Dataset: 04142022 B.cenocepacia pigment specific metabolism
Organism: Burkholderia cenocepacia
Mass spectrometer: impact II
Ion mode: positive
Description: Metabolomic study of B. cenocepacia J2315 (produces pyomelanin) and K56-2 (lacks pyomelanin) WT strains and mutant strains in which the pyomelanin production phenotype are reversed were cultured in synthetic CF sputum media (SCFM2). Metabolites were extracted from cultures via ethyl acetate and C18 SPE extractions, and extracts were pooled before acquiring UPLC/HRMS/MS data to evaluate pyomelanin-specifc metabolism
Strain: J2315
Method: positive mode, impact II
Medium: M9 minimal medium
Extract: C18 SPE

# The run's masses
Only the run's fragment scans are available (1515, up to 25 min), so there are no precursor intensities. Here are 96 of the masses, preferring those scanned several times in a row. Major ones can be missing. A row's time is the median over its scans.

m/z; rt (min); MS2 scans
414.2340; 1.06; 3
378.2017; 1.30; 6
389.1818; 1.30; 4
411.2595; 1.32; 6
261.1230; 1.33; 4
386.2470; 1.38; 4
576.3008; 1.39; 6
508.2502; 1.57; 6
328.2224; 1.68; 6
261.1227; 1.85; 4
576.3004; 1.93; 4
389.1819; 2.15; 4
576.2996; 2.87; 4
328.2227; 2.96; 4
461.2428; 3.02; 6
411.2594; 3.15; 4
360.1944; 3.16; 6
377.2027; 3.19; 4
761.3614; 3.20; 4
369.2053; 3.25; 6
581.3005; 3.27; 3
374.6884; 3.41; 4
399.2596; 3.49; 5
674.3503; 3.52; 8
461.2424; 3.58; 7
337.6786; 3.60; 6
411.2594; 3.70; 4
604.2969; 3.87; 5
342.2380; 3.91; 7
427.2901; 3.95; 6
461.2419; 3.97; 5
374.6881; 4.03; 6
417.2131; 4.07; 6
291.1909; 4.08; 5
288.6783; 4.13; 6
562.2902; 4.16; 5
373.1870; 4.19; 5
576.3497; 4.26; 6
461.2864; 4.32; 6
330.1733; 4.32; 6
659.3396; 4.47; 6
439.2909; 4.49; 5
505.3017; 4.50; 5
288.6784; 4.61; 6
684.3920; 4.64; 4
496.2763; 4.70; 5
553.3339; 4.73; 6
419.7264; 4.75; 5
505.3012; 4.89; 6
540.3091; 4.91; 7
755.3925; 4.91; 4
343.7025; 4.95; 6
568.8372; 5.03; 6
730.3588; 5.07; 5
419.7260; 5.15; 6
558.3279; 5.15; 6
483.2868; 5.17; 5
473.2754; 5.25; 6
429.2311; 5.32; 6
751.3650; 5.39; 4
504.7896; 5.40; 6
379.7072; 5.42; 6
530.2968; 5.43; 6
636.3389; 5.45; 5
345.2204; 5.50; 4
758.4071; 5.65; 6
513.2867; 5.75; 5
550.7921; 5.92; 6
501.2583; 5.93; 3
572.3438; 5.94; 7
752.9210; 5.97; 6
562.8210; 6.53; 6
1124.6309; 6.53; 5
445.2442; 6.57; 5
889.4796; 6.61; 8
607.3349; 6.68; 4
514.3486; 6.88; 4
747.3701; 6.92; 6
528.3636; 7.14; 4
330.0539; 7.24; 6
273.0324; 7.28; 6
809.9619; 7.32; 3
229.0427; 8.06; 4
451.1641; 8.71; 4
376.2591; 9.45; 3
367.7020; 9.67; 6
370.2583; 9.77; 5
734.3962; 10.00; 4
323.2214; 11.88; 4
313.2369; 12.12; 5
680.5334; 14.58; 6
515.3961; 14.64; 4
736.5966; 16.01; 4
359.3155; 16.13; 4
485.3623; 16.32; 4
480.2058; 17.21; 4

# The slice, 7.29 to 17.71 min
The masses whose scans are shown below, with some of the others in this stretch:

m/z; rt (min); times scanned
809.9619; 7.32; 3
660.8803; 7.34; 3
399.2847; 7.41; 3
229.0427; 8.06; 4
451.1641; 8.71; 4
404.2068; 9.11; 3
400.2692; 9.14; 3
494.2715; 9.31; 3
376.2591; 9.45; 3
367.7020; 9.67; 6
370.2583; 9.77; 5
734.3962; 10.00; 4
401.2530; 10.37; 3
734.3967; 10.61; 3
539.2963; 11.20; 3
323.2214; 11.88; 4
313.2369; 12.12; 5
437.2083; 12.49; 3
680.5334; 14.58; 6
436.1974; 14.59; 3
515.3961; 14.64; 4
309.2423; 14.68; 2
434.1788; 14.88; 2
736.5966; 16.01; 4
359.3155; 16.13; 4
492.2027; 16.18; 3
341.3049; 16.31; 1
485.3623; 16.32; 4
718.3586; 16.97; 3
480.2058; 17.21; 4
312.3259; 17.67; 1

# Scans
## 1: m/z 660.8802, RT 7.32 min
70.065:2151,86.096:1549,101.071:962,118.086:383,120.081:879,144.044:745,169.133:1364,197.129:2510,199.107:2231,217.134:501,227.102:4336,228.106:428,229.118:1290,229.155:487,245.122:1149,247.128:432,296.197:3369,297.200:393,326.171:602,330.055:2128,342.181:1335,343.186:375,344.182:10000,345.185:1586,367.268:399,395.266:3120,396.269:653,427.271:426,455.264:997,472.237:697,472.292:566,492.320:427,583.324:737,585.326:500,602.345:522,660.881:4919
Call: By mass alone: 169.133 C9H17N2O+, 120.081 C8H10N+, 101.071 C4H9N2O+, 86.096 C5H12N+, 70.065 C4H8N+. Commonly read as 86.096 (leucine or isoleucine immonium), 70.065 (proline immonium), though other structures fit.

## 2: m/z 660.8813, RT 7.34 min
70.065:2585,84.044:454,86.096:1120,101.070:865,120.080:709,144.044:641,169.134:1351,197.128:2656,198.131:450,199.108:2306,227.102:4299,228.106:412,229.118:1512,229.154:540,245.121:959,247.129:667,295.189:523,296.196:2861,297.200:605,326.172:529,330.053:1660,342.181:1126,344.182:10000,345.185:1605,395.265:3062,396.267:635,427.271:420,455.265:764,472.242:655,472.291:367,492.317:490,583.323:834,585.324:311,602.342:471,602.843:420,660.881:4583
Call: By mass alone: 169.134 C9H17N2O+, 120.080 C8H10N+, 101.070 C4H9N2O+, 86.096 C5H12N+, 70.065 C4H8N+. Commonly read as 70.065 (proline immonium), though other structures fit.

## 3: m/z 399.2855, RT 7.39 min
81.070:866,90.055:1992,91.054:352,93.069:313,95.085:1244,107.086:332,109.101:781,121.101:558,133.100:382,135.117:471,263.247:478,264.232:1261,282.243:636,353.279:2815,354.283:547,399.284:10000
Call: C21H39N2O5+; most likely C21H38N2O5 as [M+H]+. No structure assigned. Likely class: Carboxylic acids and derivatives.
Peaks:
81.070 C6H9+
90.055 C3H8NO2+
91.054 C7H7+
93.069 C7H9+
95.085 C7H11+
107.086 C8H11+
109.101 C8H13+
121.101 C9H13+
133.100 C10H13+
263.247 C17H31N2+
264.232 C17H30NO+
353.279 C20H37N2O3+
399.284 precursor

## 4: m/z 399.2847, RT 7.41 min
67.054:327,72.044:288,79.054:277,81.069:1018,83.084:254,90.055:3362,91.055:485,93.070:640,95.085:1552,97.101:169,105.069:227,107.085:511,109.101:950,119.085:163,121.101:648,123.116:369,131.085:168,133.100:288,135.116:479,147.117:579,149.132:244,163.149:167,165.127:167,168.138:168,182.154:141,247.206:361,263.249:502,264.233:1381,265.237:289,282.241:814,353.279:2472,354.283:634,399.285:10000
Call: C21H39N2O5+; most likely C21H38N2O5 as [M+H]+. No structure assigned. Likely class: Carboxylic acids and derivatives.
Peaks:
67.054 C5H7+
72.044 C3H6NO+
79.054 C6H7+
81.069 C6H9+
83.084 C6H11+
90.055 C3H8NO2+
91.055 C7H7+
93.070 C7H9+
95.085 C7H11+
97.101 C7H13+
105.069 C8H9+
107.085 C8H11+
109.101 C8H13+
119.085 C9H11+
121.101 C9H13+
123.116 C9H15+
131.085 C10H11+
133.100 C10H13+
135.116 C10H15+
147.117 C11H15+
149.132 C11H17+
165.127 C11H17O+
168.138 C10H18NO+
182.154 C11H20NO+
247.206 C17H27O+
282.241 C17H32NO2+
353.279 C20H37N2O3+
399.285 precursor

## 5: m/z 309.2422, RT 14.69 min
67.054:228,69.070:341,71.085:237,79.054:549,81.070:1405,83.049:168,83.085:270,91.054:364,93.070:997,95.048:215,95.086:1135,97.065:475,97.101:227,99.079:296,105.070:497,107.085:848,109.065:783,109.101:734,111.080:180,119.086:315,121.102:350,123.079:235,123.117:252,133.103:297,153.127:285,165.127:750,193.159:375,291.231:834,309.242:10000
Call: [M+H]+ of C19H32O3; a weak lead is 7-(5-hexyl-3,4-dimethylfuran-2-yl)heptanoic acid, CCCCCCc1oc(CCCCCCC(=O)O)c(C)c1C or something close to it.
Peaks:
67.054 C5H7+
69.070 C5H9+
71.085 C5H11+
79.054 C6H7+
81.070 C6H9+
83.049 C5H7O+
83.085 C6H11+
91.054 C7H7+
93.070 C7H9+
95.048 C6H7O+
95.086 C7H11+
97.065 C6H9O+
97.101 C7H13+
99.079 C6H11O+
105.070 C8H9+
107.085 C8H11+
109.065 C7H9O+
109.101 C8H13+
111.080 C7H11O+
119.086 C9H11+
121.102 C9H13+
123.117 C9H15+
153.127 C10H17O+
165.127 C11H17O+
193.159 C13H21O+
291.231 C19H31O2+
309.242 precursor

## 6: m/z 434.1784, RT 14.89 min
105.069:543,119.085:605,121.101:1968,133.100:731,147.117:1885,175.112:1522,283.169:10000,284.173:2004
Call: By mass alone: 147.117 C11H15+, 133.100 C10H13+, 121.101 C9H13+, 119.085 C9H11+, 105.069 C8H9+.

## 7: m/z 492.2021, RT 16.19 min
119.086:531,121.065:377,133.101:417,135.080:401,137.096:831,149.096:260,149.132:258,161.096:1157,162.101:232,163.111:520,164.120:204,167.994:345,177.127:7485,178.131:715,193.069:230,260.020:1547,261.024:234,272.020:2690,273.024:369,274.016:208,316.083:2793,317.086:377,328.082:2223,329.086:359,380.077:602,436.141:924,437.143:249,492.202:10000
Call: Ion formula probably C29H34NO2S2+.
Peaks:
119.086 C9H11+
121.065 C8H9O+
133.101 C10H13+
135.080 C9H11O+
137.096 C9H13O+
161.096 C11H13O+
163.111 C11H15O+
167.994 C7H6NS2+
177.127 C12H17O+
260.020 C13H10NOS2+
272.020 C14H10NOS2+
316.083 C17H18NOS2+
328.082 C18H18NOS2+
380.077 C21H18NO2S2+
436.141 C25H26NO2S2+
492.202 precursor

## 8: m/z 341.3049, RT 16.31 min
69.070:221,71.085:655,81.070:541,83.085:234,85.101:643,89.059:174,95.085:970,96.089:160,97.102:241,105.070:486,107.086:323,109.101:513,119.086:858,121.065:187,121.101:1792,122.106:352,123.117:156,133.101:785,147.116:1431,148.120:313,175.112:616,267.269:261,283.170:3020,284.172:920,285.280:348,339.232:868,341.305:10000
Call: Ion formula probably C21H41O3+.
Peaks:
69.070 C5H9+
71.085 C5H11+
81.070 C6H9+
83.085 C6H11+
85.101 C6H13+
95.085 C7H11+
97.102 C7H13+
105.070 C8H9+
109.101 C8H13+
119.086 C9H11+
121.065 C8H9O+
121.101 C9H13+
123.117 C9H15+
133.101 C10H13+
147.116 C11H15+
267.269 C18H35O+
341.305 precursor

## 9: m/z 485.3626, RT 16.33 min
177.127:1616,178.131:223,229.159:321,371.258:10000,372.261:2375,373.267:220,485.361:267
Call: Ion formula probably C31H49O4+.
Peaks:
177.127 C12H17O+
371.258 C24H35O3+
485.361 precursor

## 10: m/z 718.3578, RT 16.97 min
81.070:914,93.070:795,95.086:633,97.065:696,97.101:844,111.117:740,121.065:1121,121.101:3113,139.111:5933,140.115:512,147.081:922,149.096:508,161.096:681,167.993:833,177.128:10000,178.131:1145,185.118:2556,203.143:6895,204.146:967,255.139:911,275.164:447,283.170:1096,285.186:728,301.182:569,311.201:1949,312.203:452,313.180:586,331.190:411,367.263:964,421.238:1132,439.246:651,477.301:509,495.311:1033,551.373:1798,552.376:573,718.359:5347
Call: By mass alone: 149.096 C10H13O+, 139.111 C9H15O+, 121.101 C9H13+, 121.065 C8H9O+, 111.117 C8H15+, 97.101 C7H13+, 97.065 C6H9O+, 95.086 C7H11+, 93.070 C7H9+, 81.070 C6H9+.

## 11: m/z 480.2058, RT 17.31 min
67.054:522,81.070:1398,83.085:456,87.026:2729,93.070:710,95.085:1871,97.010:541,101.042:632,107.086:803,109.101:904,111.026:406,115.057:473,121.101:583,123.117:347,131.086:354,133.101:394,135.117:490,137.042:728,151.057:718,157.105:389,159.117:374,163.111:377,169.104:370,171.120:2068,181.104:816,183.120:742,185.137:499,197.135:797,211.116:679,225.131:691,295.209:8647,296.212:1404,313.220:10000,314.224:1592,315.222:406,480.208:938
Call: Candidate ion formulas, none certain: C24H34NO7S+, score 0.15. By mass alone: 121.101 C9H13+, 109.101 C8H13+, 107.086 C8H11+, 95.085 C7H11+, 93.070 C7H9+, 81.070 C6H9+, 67.054 C5H7+.

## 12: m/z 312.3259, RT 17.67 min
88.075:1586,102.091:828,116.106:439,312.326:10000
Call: C20H42NO+; most likely C20H41NO as [M+H]+. No structure assigned.
Peaks:
88.075 C4H10NO+
102.091 C5H12NO+
116.106 C6H14NO+
312.326 precursor
Ranked candidates for C20H41NO [M+H]+:
4-hexadecylmorpholine, CCCCCCCCCCCCCCCCN1CCOCC1: 43%
Icosanamide, CCCCCCCCCCCCCCCCCCCC(N)=O: 9%
N-octadecylacetamide, CCCCCCCCCCCCCCCCCCNC(C)=O: 5%
N-hexadecylbutanamide, CCCCCCCCCCCCCCCCNC(=O)CCC: 4%
none of these: 39%

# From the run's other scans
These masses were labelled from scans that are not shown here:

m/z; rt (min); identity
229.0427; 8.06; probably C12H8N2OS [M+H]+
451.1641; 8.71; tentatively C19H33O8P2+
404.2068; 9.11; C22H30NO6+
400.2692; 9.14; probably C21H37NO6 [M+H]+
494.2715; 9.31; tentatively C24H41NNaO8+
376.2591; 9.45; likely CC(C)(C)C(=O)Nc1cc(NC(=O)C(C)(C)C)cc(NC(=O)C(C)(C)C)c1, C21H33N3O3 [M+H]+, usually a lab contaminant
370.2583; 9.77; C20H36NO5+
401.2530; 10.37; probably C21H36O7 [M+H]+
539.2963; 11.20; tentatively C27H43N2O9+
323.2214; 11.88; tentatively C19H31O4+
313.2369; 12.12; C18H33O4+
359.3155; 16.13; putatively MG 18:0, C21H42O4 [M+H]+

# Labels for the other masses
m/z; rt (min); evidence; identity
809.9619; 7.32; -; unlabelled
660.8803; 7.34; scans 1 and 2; unlabelled
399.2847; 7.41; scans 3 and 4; probably C21H38N2O5 [M+H]+
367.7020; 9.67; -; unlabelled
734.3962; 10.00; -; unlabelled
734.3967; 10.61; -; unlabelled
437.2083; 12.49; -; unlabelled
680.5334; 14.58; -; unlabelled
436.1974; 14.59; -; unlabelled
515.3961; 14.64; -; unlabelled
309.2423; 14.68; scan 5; tentatively 7-(5-hexyl-3,4-dimethylfuran-2-yl)heptanoic acid or an isomer, C19H32O3 [M+H]+
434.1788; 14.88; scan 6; unlabelled
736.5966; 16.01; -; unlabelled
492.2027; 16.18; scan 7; tentatively C29H34NO2S2+
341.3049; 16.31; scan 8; tentatively C21H41O3+
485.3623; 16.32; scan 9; tentatively C31H49O4+
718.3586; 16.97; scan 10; unlabelled
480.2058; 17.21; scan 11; unlabelled
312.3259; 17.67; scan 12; probably C20H41NO [M+H]+